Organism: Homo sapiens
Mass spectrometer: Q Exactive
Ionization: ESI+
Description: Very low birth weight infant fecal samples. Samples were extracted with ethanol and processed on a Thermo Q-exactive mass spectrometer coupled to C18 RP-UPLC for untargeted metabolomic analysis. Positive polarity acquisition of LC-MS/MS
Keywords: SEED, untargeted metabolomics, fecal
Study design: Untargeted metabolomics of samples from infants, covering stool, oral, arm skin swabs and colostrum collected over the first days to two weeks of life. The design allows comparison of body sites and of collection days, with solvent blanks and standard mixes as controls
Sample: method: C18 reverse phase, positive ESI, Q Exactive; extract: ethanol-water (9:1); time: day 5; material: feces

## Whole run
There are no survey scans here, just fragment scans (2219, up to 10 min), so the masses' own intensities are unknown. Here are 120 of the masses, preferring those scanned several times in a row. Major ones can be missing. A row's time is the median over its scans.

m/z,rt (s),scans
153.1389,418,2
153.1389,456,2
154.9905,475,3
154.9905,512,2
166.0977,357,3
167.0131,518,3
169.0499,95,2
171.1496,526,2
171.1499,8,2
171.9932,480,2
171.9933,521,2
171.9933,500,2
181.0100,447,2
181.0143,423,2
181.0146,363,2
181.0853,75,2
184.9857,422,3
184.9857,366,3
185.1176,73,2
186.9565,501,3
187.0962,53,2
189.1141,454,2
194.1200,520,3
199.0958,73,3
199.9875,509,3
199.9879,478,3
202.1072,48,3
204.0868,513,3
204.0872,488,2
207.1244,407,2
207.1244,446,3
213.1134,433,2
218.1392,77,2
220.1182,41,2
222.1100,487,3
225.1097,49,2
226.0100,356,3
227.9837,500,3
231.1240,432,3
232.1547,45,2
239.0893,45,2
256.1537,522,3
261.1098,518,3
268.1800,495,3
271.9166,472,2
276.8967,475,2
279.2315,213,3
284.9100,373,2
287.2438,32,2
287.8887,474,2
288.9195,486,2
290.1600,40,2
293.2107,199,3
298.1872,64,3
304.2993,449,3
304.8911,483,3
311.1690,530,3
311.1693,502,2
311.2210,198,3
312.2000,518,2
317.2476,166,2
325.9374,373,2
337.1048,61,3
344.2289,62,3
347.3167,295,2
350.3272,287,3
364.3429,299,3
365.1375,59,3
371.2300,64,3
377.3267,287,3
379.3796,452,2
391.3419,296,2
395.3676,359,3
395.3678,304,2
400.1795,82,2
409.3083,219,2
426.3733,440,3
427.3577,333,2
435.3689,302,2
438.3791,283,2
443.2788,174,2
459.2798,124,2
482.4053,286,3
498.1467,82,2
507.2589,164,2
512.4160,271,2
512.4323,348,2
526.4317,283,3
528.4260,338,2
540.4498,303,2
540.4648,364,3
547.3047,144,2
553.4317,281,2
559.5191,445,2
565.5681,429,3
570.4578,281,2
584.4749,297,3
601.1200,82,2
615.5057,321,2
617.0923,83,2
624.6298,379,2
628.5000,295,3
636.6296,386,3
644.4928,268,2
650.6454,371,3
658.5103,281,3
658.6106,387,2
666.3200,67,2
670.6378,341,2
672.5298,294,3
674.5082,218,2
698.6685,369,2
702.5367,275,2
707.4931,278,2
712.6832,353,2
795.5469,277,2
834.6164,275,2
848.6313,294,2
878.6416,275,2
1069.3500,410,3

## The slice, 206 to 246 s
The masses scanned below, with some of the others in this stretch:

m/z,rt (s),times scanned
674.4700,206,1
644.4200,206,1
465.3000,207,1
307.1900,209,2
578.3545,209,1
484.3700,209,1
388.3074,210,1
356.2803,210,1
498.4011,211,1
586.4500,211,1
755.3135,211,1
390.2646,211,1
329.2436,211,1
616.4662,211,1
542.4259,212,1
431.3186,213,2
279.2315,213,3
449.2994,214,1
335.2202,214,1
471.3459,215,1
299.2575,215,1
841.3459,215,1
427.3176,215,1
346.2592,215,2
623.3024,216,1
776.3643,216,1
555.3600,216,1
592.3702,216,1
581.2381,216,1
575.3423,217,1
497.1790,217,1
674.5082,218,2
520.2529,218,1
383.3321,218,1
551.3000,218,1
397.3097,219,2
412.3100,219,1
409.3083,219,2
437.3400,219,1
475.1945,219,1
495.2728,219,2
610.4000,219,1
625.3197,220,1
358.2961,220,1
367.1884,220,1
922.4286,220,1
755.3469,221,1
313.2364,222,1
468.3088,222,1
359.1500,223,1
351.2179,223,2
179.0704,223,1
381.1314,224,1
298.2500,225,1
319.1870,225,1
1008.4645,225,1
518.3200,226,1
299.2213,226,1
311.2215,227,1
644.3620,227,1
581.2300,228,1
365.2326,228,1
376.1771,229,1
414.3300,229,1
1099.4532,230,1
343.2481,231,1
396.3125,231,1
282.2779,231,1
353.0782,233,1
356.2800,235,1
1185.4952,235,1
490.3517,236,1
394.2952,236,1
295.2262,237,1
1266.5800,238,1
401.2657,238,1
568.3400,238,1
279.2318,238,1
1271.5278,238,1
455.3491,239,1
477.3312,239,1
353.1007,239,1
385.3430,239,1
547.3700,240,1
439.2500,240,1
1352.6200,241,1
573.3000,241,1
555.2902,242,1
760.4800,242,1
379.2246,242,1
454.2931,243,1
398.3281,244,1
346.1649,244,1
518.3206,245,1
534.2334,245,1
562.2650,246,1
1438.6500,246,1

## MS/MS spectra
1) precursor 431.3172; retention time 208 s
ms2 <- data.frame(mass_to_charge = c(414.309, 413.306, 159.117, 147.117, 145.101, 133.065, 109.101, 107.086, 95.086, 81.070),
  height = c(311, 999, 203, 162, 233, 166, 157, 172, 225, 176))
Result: Ion formula C27H43O4+; adduct and structure open. Likely class: Steroids and steroid derivatives.
Peaks:
- 413.306: C27H41O3+ loss of H2O
- 159.117: C12H15+
- 147.117: C11H15+
- 145.101: C11H13+
- 133.065: C9H9O+
- 109.101: C8H13+
- 107.086: C8H11+
- 95.086: C7H11+
- 81.070: C6H9+

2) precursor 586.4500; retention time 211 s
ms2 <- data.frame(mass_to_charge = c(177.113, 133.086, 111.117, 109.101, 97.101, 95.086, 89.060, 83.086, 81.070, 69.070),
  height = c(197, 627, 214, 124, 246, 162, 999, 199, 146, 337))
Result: C29H64NO10+; most likely C29H60O10 as [M+NH4]+. No structure assigned.
Peaks:
- 177.113: C8H17O4+
- 133.086: C6H13O3+
- 111.117: C8H15+
- 109.101: C8H13+
- 97.101: C7H13+
- 95.086: C7H11+
- 89.060: C4H9O2+
- 83.086: C6H11+
- 81.070: C6H9+
- 69.070: C5H9+
Structure candidates for C29H60O10 [M+NH4]+, most likely first:
- CCCCCCCCCCCC(O)COCCOCCOCCOCCOCCOCCOCCOCCO (in silico) (0.11)
- CCCCCCCCCCCOCCOCCOCCOCCOCCOCCOCCOCCOCCO (0.05)
- none of these (0.84)

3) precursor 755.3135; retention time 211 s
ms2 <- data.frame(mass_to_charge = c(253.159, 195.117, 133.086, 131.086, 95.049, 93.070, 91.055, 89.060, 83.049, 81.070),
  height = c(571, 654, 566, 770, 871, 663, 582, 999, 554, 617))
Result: Best ion formula, uncertain: C34H52NaO17+. Another ion of the same compound would help confirm this.
Peaks:
- 253.159: C18H21O+
- 195.117: C15H15+
- 133.086: C6H13O3+
- 131.086: C10H11+
- 95.049: C6H7O+
- 93.070: C7H9+
- 91.055: C7H7+
- 89.060: C4H9O2+
- 83.049: C5H7O+
- 81.070: C6H9+

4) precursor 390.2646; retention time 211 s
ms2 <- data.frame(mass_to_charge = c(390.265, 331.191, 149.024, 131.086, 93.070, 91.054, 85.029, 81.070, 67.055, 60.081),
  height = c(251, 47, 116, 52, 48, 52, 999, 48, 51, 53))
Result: Ion formula C23H36NO4+; adduct and structure open. Likely class: Fatty Acyls.
Peaks:
- 390.265: C23H36NO4+ (precursor)
- 331.191: C20H27O4+ loss of C3H9N
- 149.024: C8H5O3+
- 131.086: C10H11+
- 93.070: C7H9+
- 91.054: C7H7+
- 85.029: C4H5O2+
- 81.070: C6H9+
- 67.055: C5H7+
- 60.081: C3H10N+

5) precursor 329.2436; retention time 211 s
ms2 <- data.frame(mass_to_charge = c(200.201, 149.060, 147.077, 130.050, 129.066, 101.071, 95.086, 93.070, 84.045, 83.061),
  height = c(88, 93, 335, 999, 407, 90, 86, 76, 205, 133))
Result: Level 2: C17H32N2O4 | [M+H]+ | CCCCCCCCCCCC(=O)NC(CCC(N)=O)C(=O)O Chain, branch and double-bond positions are not determined.
Peaks:
- 200.201: C12H26NO+ loss of C5H7NO3
- 149.060: C9H9O2+
- 147.077: C5H11N2O3+ loss of C12H22O
- 130.050: C5H8NO3+ loss of C12H25NO
- 129.066: C5H9N2O2+
- 101.071: C4H9N2O+
- 95.086: C7H11+
- 93.070: C7H9+
- 84.045: C4H6NO+
- 83.061: C4H7N2+

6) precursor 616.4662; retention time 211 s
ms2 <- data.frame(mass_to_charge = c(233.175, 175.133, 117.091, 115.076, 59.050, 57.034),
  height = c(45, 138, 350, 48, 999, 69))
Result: [M+NH4]+ of C30H62O11, probably PPG (10), CC(O)COC(C)COC(C)COC(C)COC(C)COC(C)COC(C)COC(C)COC(C)COC(C)CO. Likely class: Organooxygen compounds.
Peaks:
- 233.175: C12H25O4+
- 175.133: C9H19O3+
- 117.091: C6H13O2+
- 115.076: C6H11O2+
- 59.050: C3H7O+
- 57.034: C3H5O+
Structure candidates for C30H62O11 [M+NH4]+, most likely first:
- PPG (10), CC(O)COC(C)COC(C)COC(C)COC(C)COC(C)COC(C)COC(C)COC(C)COC(C)CO (0.80)
- CC(O)COC(C)COC(C)COC(C)COC(C)COCC(C)OCC(C)OCC(C)OCC(C)OCC(C)O (0.06)
- none of these (0.14)

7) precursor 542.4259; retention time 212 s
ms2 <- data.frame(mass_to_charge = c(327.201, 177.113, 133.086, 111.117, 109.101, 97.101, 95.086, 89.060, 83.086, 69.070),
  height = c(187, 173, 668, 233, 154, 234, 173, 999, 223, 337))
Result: C27H60NO9+; most likely C27H56O9 as [M+NH4]+. No structure assigned. Likely class: Organooxygen compounds.
Peaks:
- 327.201: C14H31O8+
- 177.113: C8H17O4+
- 133.086: C6H13O3+
- 111.117: C8H15+
- 109.101: C8H13+
- 97.101: C7H13+
- 95.086: C7H11+
- 89.060: C4H9O2+
- 83.086: C6H11+
- 69.070: C5H9+
Structure candidates for C27H56O9 [M+NH4]+, most likely first:
- CCCCCCCCCCCC(O)COCCOCCOCCOCCOCCOCCOCCO (in silico) (0.09)
- CCCCCCCCCCCCOCOCCOCCOCCOCCOCCOCCOCCO (0.05)
- none of these (0.86)

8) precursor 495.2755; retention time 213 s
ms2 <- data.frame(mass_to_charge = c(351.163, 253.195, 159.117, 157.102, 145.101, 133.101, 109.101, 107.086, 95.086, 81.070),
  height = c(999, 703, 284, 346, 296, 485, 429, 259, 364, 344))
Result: Level 4: C27H42O6S | [M+H]+.
Peaks:
- 351.163: C19H27O4S+ loss of C8H16O2
- 253.195: C19H25+
- 159.117: C12H15+
- 157.102: C12H13+
- 145.101: C11H13+
- 133.101: C10H13+
- 109.101: C8H13+
- 107.086: C8H11+
- 95.086: C7H11+
- 81.070: C6H9+

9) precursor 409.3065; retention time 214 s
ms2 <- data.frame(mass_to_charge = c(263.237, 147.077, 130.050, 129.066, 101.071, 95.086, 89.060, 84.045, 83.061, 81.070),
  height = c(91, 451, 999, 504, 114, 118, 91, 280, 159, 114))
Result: C23H41N2O4+; most likely C23H40N2O4 as [M+H]+. No structure assigned. Likely class: Carboxylic acids and derivatives.
Peaks:
- 263.237: C18H31O+ loss of C5H10N2O3
- 147.077: C5H11N2O3+
- 130.050: C5H8NO3+
- 129.066: C5H9N2O2+
- 101.071: C4H9N2O+
- 95.086: C7H11+
- 84.045: C4H6NO+
- 83.061: C4H7N2+
- 81.070: C6H9+

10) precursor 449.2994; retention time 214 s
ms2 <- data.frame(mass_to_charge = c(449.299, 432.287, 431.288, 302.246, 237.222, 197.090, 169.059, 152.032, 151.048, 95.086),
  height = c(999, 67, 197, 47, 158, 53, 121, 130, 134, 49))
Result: C23H42N2NaO5+; most likely C23H42N2O5 as [M+Na]+. No structure assigned. Likely class: Carboxylic acids and derivatives.
Peaks:
- 449.299: C23H42N2NaO5+ (precursor)
- 431.288: C23H40N2NaO4+ loss of H2O
- 302.246: C18H33NNaO+ loss of C5H9NO4
- 237.222: C16H29O+
- 197.090: C7H14N2NaO3+
- 169.059: C5H10N2NaO3+
- 152.032: C5H7NNaO3+
- 151.048: C5H8N2NaO2+
- 95.086: C7H11+

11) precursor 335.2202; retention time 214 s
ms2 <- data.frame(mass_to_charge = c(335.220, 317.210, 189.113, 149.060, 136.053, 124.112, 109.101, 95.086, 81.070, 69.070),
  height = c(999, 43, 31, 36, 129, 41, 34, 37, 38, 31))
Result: C18H32NaO4+; most likely C18H32O4 as [M+Na]+. No structure assigned.
Peaks:
- 335.220: C18H32NaO4+ (precursor)
- 317.210: C18H30NaO3+ loss of H2O
- 189.113: C9H17O4+ loss of C9H15Na
- 149.060: C9H9O2+
- 136.053: C8H8O2+•
- 109.101: C8H13+
- 95.086: C7H11+
- 81.070: C6H9+
- 69.070: C5H9+

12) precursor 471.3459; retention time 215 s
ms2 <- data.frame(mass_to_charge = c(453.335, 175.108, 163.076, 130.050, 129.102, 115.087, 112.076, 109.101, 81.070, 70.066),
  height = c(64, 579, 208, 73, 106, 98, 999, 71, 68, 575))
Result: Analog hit: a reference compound | CCCCCCCCCCCCCCCC(=O)NCCCC(NC(C)=O)C(=O)O | [M+H]+ | delta +58.0055 | +C2H2O2. 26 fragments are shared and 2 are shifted. That gives C25H46N2O6 ([M+H]+). Treat the relationship as a lead only.
Peaks:
- 453.335: C25H45N2O5+ loss of H2O
- 175.108: C7H15N2O3+
- 163.076: C10H11O2+
- 130.050: C5H8NO3+
- 129.102: C6H13N2O+
- 115.087: C5H11N2O+
- 112.076: C6H10NO+
- 109.101: C8H13+
- 81.070: C6H9+
- 70.066: C4H8N+

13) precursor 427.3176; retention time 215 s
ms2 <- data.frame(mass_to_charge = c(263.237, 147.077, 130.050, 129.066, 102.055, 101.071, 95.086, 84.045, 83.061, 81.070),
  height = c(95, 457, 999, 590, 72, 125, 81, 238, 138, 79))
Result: Elutes with scan 10, and the two masses fit one molecule, C23H42N2O5, as [M+Na]+ there and [M+H]+ here. That would make the ion C23H43N2O5+.
Peaks:
- 263.237: C18H31O+ loss of C5H12N2O4
- 147.077: C5H11N2O3+
- 130.050: C5H8NO3+
- 129.066: C5H9N2O2+
- 102.055: C4H8NO2+
- 101.071: C4H9N2O+
- 95.086: C7H11+
- 84.045: C4H6NO+
- 83.061: C4H7N2+
- 81.070: C6H9+

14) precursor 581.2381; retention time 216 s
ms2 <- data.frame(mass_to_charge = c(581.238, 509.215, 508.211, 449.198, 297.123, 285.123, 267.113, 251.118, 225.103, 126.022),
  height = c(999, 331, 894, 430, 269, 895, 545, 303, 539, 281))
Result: Ion formula C33H33N4O6+; adduct and structure open. Likely class: Tetrapyrroles and derivatives.
Peaks:
- 581.238: C33H33N4O6+ (precursor)
- 508.211: C32H30NO5+ loss of CH3N3O
- 449.198: C28H25N4O2+ loss of C5H8O4
- 297.123: C17H17N2O3+
- 285.123: C16H17N2O3+
- 267.113: C16H15N2O2+
- 251.118: C16H15N2O+
- 225.103: C14H13N2O+

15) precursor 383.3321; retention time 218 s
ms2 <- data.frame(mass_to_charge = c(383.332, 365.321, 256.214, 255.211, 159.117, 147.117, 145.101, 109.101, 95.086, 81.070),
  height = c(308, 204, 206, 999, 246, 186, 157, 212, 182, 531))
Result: Ion formula C27H43O+; adduct and structure open.
Peaks:
- 383.332: C27H43O+ (precursor)
- 365.321: C27H41+ loss of H2O
- 255.211: C19H27+ loss of C8H16O
- 159.117: C12H15+
- 147.117: C11H15+
- 145.101: C11H13+
- 109.101: C8H13+
- 95.086: C7H11+
- 81.070: C6H9+

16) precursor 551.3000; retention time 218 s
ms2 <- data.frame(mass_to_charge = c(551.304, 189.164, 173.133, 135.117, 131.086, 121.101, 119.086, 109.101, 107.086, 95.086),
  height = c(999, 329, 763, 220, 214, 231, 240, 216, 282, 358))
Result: C30H47O7S+; most likely C30H46O7S as [M+H]+. No structure assigned. Likely class: Prenol lipids.
Peaks:
- 551.304: C30H47O7S+ (precursor)
- 189.164: C14H21+
- 173.133: C13H17+
- 135.117: C10H15+
- 131.086: C10H11+
- 121.101: C9H13+
- 119.086: C9H11+
- 109.101: C8H13+
- 107.086: C8H11+
- 95.086: C7H11+
Structure candidates for C30H46O7S [M+H]+, most likely first:
- CC1(C(=O)O)CCC2(C)CCC3(C)C(=CC(=O)C4C5(C)CCC(OS(=O)(=O)O)C(C)(C)C5CCC43C)C2C1 (in silico) (0.19)
- none of these (0.81)

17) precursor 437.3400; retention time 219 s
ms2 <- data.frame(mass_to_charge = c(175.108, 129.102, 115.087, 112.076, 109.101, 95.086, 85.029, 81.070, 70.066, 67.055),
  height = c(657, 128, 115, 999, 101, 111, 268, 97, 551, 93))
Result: C25H45N2O4+; most likely C25H44N2O4 as [M+H]+. No structure assigned. Likely class: Carboxylic acids and derivatives.
Peaks:
- 175.108: C7H15N2O3+
- 129.102: C6H13N2O+
- 115.087: C5H11N2O+
- 112.076: C6H10NO+
- 109.101: C8H13+
- 95.086: C7H11+
- 85.029: C4H5O2+
- 81.070: C6H9+
- 70.066: C4H8N+
- 67.055: C5H7+
Structure candidates for C25H44N2O4 [M+H]+, most likely first:
- CCCCCC=CCC=CCCCCCCCC(=O)NC(CCCNC(C)=O)C(=O)O (in silico) (0.10)
- none of these (0.90)

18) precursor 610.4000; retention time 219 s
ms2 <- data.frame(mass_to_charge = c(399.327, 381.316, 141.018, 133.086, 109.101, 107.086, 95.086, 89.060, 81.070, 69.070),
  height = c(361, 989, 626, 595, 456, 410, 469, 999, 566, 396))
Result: Low-mass fragments fit 109.101 C8H13+, 107.086 C8H11+, 95.086 C7H11+, 89.060 C4H9O2+, 81.070 C6H9+, 69.070 C5H9+.

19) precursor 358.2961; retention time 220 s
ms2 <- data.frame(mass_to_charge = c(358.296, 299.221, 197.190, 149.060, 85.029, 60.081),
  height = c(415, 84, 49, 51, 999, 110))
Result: acylcarnitine; CAR 13:0; C20H39NO4; [M+H]+. The spectrum gives chain length, not branching or attachment site.
Peaks:
- 358.296: C20H40NO4+ (precursor)
- 299.221: C17H31O4+ loss of C3H9N
- 197.190: C13H25O+ loss of C7H15NO3
- 149.060: C9H9O2+
- 85.029: C4H5O2+
- 60.081: C3H10N+

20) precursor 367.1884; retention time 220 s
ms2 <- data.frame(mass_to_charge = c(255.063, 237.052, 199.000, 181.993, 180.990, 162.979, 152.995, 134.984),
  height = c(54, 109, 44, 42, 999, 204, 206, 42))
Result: C16H32O7P+; most likely C16H31O7P as [M+H]+. No structure assigned. Likely class: Organic phosphonic acids and derivatives.
Peaks:
- 255.063: C8H16O7P+ loss of C8H16
- 237.052: C8H14O6P+ loss of C8H18O
- 199.000: C4H8O7P+ loss of C12H24
- 180.990: C4H6O6P+ loss of C12H26O
- 162.979: C4H4O5P+
- 152.995: C3H6O5P+
- 134.984: C3H4O4P+
Structure candidates for C16H31O7P [M+H]+, most likely first:
- CCCCOC(=O)CC(C(=O)O)P(=O)(OCCCC)OCCCC (in silico) (0.07)
- CCCCOC(=O)CC(C(=O)OCCCC)P(=O)(OCC)OCC (in silico) (0.05)
- none of these (0.88)

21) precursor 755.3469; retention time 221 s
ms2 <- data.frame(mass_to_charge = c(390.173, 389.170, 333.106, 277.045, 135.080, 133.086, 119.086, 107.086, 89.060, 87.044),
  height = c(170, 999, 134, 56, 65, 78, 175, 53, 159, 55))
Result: Elutes with scan 20, and the two masses fit one molecule, C16H31O7P, as [M+H]+ there and [2M+Na]+ here. So this ion is probably C32H62NaO14P2+.
Peaks:
- 389.170: C16H31NaO7P+
- 277.045: C8H15NaO7P+
- 135.080: C9H11O+
- 133.086: C6H13O3+
- 119.086: C9H11+
- 107.086: C8H11+
- 89.060: C4H9O2+
- 87.044: C4H7O2+

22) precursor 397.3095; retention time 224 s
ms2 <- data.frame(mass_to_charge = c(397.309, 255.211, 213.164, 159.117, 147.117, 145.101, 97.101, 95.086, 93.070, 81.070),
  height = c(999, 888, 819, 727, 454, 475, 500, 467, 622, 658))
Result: Ion formula C27H41O2+; adduct and structure open. Likely class: Steroids and steroid derivatives.
Peaks:
- 397.309: C27H41O2+ (precursor)
- 255.211: C19H27+ loss of C8H14O2
- 213.164: C16H21+ loss of C11H20O2
- 159.117: C12H15+
- 147.117: C11H15+
- 145.101: C11H13+
- 97.101: C7H13+
- 95.086: C7H11+
- 93.070: C7H9+
- 81.070: C6H9+

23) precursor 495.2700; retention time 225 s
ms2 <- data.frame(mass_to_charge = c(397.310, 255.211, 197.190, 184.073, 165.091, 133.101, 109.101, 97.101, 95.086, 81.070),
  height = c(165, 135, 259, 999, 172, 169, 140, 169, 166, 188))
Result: Low-mass fragments fit 133.101 C10H13+, 109.101 C8H13+, 97.101 C7H13+, 95.086 C7H11+, 81.070 C6H9+. Candidate ion formulas, none certain: C25H39N2O8+ 0.13.

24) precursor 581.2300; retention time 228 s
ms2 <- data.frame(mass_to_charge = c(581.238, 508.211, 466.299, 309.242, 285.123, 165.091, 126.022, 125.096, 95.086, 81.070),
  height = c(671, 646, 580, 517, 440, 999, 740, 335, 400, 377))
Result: Low-mass fragments fit 95.086 C7H11+, 81.070 C6H9+.

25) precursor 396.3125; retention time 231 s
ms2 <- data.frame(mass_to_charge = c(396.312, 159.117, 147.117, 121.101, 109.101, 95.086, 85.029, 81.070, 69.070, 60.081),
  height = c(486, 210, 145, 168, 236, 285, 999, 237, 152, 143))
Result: Candidate ion formulas, none certain: C23H42NO4+ 0.65. Assuming C23H42NO4+: peaks explained: 159.117 C12H15+, 147.117 C11H15+, 121.101 C9H13+, 109.101 C8H13+, 95.086 C7H11+, 85.029 C4H5O2+, 81.070 C6H9+, 69.070 C5H9+, 60.081 C3H10N+.

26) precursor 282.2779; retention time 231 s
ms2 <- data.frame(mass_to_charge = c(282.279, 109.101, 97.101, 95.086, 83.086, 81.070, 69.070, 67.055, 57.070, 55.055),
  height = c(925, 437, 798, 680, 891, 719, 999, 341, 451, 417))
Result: Ion formula C18H36NO+; adduct and structure open.
Peaks:
- 282.279: C18H36NO+ (precursor)
- 109.101: C8H13+ loss of C10H23NO
- 97.101: C7H13+ loss of C11H23NO
- 95.086: C7H11+ loss of C11H25NO
- 83.086: C6H11+ loss of C12H25NO
- 81.070: C6H9+
- 69.070: C5H9+
- 67.055: C5H7+
- 57.070: C4H9+
- 55.055: C4H7+

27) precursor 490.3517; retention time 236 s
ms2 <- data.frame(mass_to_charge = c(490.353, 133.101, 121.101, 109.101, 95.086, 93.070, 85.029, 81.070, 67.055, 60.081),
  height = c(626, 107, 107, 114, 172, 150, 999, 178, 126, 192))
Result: Tentatively the lipid CAR 22:5;O (C29H47NO5, [M+H]+).
Peaks:
- 490.353: C29H48NO5+ (precursor)
- 133.101: C10H13+
- 121.101: C9H13+
- 109.101: C8H13+
- 95.086: C7H11+
- 93.070: C7H9+
- 85.029: C4H5O2+
- 81.070: C6H9+
- 67.055: C5H7+
- 60.081: C3H10N+

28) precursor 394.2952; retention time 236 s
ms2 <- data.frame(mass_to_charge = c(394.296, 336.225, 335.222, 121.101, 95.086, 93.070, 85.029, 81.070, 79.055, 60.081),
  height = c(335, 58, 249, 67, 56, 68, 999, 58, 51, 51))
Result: Fragments are those of a acylcarnitine. Mass fits CAR 16:3, C23H39NO4, as [M+H]+.
Peaks:
- 394.296: C23H40NO4+ (precursor)
- 335.222: C20H31O4+ loss of C3H9N
- 121.101: C9H13+
- 95.086: C7H11+
- 93.070: C7H9+
- 85.029: C4H5O2+
- 81.070: C6H9+
- 79.055: C6H7+
- 60.081: C3H10N+

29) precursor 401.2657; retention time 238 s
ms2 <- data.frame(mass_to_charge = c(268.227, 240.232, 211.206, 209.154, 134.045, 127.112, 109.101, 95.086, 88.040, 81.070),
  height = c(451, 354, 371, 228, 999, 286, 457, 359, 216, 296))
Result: C20H37N2O6+; most likely C20H36N2O6 as [M+H]+. No structure assigned. Likely class: Carboxylic acids and derivatives.
Peaks:
- 268.227: C16H30NO2+ loss of C4H7NO4
- 240.232: C15H30NO+ loss of C5H7NO5
- 211.206: C14H27O+ loss of C6H10N2O5
- 209.154: C13H21O2+ loss of C7H16N2O4
- 134.045: C4H8NO4+
- 127.112: C8H15O+
- 109.101: C8H13+
- 95.086: C7H11+
- 88.040: C3H6NO2+
- 81.070: C6H9+
Structure candidates for C20H36N2O6 [M+H]+, most likely first:
- CCCCCCCCCCCCCC(=O)NCC(=O)NC(CC(=O)O)C(=O)O (in silico) (0.12)
- CCCCCCCCCCCCCC(=O)NC(CC(=O)O)C(=O)NCC(=O)O (in silico) (0.03)
- none of these (0.85)

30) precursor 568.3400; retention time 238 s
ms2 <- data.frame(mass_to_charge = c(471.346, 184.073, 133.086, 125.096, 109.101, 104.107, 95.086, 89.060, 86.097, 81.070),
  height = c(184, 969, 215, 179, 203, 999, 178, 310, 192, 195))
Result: Lipid: LPC 22:6 (C30H50NO7P, [M+H]+). Double-bond position and branching are not determined.
Peaks:
- 471.346: C30H47O4+ loss of H4NO3P
- 184.073: C5H15NO4P+
- 125.096: C8H13O+
- 109.101: C8H13+
- 104.107: C5H14NO+
- 95.086: C7H11+
- 86.097: C5H12N+
- 81.070: C6H9+

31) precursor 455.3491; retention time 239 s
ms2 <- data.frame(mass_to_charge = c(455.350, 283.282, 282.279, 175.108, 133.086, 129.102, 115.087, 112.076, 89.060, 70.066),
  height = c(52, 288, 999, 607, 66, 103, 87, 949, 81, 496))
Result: Level 3: related to the [M+H]+ ion of a known compound, CCCCCCCCCCCCCCCC(=O)NCCCC(NC(C)=O)C(=O)O, with +C2H2O (+42.0106 Da). (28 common, 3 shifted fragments) Likely C25H46N2O5, observed as [M+H]+. Treat the relationship as a lead only.
Peaks:
- 455.350: C25H47N2O5+ (precursor)
- 175.108: C7H15N2O3+
- 129.102: C6H13N2O+
- 115.087: C5H11N2O+
- 112.076: C6H10NO+
- 70.066: C4H8N+

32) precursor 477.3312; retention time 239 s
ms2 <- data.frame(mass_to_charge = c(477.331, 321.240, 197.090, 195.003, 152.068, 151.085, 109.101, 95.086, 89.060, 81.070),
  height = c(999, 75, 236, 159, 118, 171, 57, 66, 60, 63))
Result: Elutes with scan 31, and together they fit one molecule, C25H46N2O5, as [M+H]+ there and [M+Na]+ here. That would make the ion C25H46N2NaO5+.
Peaks:
- 477.331: C25H46N2NaO5+ (precursor)
- 197.090: C7H14N2NaO3+
- 152.068: C6H11NNaO2+
- 151.085: C6H12N2NaO+
- 109.101: C8H13+
- 95.086: C7H11+
- 81.070: C6H9+

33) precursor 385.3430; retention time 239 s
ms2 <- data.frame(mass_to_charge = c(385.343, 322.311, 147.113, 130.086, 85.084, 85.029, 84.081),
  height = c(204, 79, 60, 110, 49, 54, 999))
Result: C22H45N2O3+; most likely C22H44N2O3 as [M+H]+. No structure assigned. Likely class: Carboxylic acids and derivatives.
Peaks:
- 385.343: C22H45N2O3+ (precursor)
- 322.311: C21H40NO+ loss of CH5NO2
- 147.113: C6H15N2O2+
- 130.086: C6H12NO2+
- 85.029: C4H5O2+
- 84.081: C5H10N+
Structure candidates for C22H44N2O3 [M+H]+, most likely first:
- 2-amino-6-(hexadecanoylamino)hexanoic acid, CCCCCCCCCCCCCCCC(=O)NCCCCC(N)C(=O)O (0.18)
- Lys-C16:0, CCCCCCCCCCCCCCCC(=O)NC(CCCCN)C(=O)O (0.12)
- none of these (0.70)

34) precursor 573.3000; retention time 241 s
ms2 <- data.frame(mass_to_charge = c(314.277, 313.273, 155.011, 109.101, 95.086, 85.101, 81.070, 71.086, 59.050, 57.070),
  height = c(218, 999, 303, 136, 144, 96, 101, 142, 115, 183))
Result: Likely the lipid LPI 16:0 (C25H49O12P, [M+H]+).
Peaks:
- 313.273: C19H37O3+
- 155.011: C3H8O5P+
- 109.101: C8H13+
- 95.086: C7H11+
- 85.101: C6H13+
- 81.070: C6H9+
- 71.086: C5H11+
- 59.050: C3H7O+
- 57.070: C4H9+

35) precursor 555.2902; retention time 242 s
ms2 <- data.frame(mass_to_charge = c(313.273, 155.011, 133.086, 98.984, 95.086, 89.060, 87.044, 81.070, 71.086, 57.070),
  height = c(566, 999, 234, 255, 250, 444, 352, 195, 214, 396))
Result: Comes out with scan 34, and together they fit one molecule, C25H49O12P, as [M+H]+ there and [M+H-H2O]+ here. Without that clue: Low-mass fragments fit 95.086 C7H11+, 89.060 C4H9O2+, 87.044 C4H7O2+, 81.070 C6H9+, 71.086 C5H11+, 57.070 C4H9+.

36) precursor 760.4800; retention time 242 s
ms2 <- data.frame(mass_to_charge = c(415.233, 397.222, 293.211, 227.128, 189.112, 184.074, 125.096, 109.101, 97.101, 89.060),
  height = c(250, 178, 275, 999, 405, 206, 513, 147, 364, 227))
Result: C39H70NO13+; most likely C39H66O13 as [M+NH4]+. No structure assigned.
Peaks:
- 415.233: C21H35O8+
- 397.222: C21H33O7+
- 293.211: C18H29O3+
- 227.128: C12H19O4+
- 189.112: C9H17O4+
- 125.096: C8H13O+
- 109.101: C8H13+
- 97.101: C7H13+
- 89.060: C4H9O2+

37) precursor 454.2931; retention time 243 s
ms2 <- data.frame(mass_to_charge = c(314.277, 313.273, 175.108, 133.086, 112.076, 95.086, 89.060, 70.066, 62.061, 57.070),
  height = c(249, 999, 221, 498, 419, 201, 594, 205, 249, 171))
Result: [M+H]+ of LPE 16:0, C21H44NO7P (rule-based lipid annotation).
Peaks:
- 313.273: C19H37O3+ loss of C2H8NO4P
- 133.086: C6H13O3+
- 112.076: C6H10NO+
- 95.086: C7H11+
- 89.060: C4H9O2+
- 70.066: C4H8N+
- 62.061: C2H8NO+
- 57.070: C4H9+

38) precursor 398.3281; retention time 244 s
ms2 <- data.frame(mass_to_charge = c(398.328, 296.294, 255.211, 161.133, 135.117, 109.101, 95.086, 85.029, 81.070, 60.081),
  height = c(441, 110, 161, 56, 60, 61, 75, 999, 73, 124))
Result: [M+H]+ of CAR 16:1, C23H43NO4 (rule-based lipid annotation).
Peaks:
- 398.328: C23H44NO4+ (precursor)
- 296.294: C19H38NO+ loss of C4H6O3
- 161.133: C12H17+
- 135.117: C10H15+
- 109.101: C8H13+
- 95.086: C7H11+
- 85.029: C4H5O2+
- 81.070: C6H9+
- 60.081: C3H10N+

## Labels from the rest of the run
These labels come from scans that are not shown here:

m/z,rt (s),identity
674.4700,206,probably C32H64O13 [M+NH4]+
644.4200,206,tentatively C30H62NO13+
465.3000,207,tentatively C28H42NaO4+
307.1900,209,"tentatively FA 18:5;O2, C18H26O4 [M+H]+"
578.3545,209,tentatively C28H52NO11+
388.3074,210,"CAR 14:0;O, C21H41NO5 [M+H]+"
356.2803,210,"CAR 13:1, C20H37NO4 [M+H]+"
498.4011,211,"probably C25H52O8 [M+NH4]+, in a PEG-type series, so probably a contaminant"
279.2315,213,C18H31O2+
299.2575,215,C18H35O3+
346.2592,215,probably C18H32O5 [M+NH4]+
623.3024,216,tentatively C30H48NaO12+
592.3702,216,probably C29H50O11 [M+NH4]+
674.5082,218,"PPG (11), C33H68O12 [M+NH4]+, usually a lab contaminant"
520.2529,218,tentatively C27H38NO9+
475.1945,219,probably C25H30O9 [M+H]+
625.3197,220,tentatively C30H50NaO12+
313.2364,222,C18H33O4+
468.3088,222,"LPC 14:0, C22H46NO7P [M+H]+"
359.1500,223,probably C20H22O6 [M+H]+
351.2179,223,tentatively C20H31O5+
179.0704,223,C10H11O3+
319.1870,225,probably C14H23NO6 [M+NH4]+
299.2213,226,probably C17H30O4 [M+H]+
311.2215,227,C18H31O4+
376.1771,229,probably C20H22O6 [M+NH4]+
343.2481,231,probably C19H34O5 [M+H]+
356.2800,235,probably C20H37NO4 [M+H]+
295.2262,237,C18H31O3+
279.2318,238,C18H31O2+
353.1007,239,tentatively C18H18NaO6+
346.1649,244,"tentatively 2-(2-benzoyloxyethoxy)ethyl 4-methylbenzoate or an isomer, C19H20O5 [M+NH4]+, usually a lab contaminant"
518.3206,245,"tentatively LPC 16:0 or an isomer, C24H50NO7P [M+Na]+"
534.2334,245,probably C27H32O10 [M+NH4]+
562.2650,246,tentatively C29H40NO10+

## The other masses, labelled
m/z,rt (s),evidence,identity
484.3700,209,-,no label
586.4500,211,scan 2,"probably C29H60O10 [M+NH4]+, in a PEG-type series, so probably a contaminant"
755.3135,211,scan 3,tentatively C34H52NaO17+
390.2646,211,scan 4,C23H36NO4+
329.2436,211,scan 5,"putatively CCCCCCCCCCCC(=O)NC(CCC(N)=O)C(=O)O or an isomer, C17H32N2O4 [M+H]+"
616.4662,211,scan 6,"likely PPG (10), C30H62O11 [M+NH4]+, usually a lab contaminant"
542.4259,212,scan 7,"probably C27H56O9 [M+NH4]+, in a PEG-type series, so probably a contaminant"
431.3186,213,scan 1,C27H43O4+
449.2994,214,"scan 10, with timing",probably [M+Na]+ of the molecule that gives 427.3176 (C23H42N2O5)
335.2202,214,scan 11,probably C18H32O4 [M+Na]+
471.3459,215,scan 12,probably C25H46N2O6 [M+H]+
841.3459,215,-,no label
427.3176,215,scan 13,probably C23H42N2O5 [M+H]+
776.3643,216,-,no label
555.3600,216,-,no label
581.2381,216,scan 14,C33H33N4O6+
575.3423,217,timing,probably [M+H]+ of the molecule that gives 592.3702 (C29H50O11)
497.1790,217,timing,probably [M+Na]+ of the molecule that gives 475.1945 (C25H30O9)
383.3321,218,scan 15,C27H43O+
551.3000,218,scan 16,probably C30H46O7S [M+H]+
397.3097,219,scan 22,C27H41O2+
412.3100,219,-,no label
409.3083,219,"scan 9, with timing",probably [M+H-H2O]+ of the molecule that gives 427.3176 (C23H42N2O5)
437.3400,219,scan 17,probably C25H44N2O4 [M+H]+
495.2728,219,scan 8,probably C27H42O6S [M+H]+
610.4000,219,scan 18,no label
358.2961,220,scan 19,"CAR 13:0, C20H39NO4 [M+H]+"
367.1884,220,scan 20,probably C16H31O7P [M+H]+
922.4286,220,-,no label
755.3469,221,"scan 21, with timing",probably [2M+Na]+ of the molecule that gives 367.1884 (C16H31O7P)
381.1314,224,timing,probably [M+Na]+ of the molecule that gives 359.1500 (C20H22O6)
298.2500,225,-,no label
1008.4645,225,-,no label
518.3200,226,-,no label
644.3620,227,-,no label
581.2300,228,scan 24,no label
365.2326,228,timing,probably [M+Na]+ of the molecule that gives 343.2481 (C19H34O5)
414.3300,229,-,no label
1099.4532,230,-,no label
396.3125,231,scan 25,no label
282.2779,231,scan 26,C18H36NO+
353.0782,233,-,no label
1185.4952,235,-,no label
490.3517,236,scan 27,"tentatively CAR 22:5;O, C29H47NO5 [M+H]+"
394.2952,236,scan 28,"CAR 16:3, C23H39NO4 [M+H]+"
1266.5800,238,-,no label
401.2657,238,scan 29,probably C20H36N2O6 [M+H]+
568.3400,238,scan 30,"LPC 22:6, C30H50NO7P [M+H]+"
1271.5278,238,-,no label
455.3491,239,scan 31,probably C25H46N2O5 [M+H]+
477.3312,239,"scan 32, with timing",probably [M+Na]+ of the molecule that gives 455.3491 (C25H46N2O5)
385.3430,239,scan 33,probably C22H44N2O3 [M+H]+
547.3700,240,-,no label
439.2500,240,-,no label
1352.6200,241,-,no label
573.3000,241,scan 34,"likely LPI 16:0, C25H49O12P [M+H]+"
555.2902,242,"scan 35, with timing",probably [M+H-H2O]+ of the molecule that gives 573.3000 (likely LPI 16:0)
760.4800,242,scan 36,probably C39H66O13 [M+NH4]+
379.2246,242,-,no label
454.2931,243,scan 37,"LPE 16:0, C21H44NO7P [M+H]+"
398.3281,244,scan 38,"CAR 16:1, C23H43NO4 [M+H]+"
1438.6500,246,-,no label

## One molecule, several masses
- At 215 s, 3 masses probably come from one molecule, C23H42N2O5: 427.3176 [M+H]+, 449.2994 [M+Na]+ and 409.3083 [M+H-H2O]+.
- At 216 s, 2 masses probably come from one molecule, C29H50O11: 592.3702 [M+NH4]+ and 575.3423 [M+H]+.
- At 219 s, 2 masses probably come from one molecule, C25H30O9: 475.1945 [M+H]+ and 497.1790 [M+Na]+.
- At 220 s, 2 masses probably come from one molecule, C16H31O7P: 367.1884 [M+H]+ and 755.3469 [2M+Na]+.
- At 223 s, 2 masses probably come from one molecule, C20H22O6: 359.1500 [M+H]+ and 381.1314 [M+Na]+.
- At 231 s, 2 masses probably come from one molecule, C19H34O5: 343.2481 [M+H]+ and 365.2326 [M+Na]+.
- At 239 s, 2 masses probably come from one molecule, C25H46N2O5: 455.3491 [M+H]+ and 477.3312 [M+Na]+.
- At 241 s, 2 masses probably come from one molecule, likely LPI 16:0 (C25H49O12P): 573.3000 [M+H]+ and 555.2902 [M+H-H2O]+.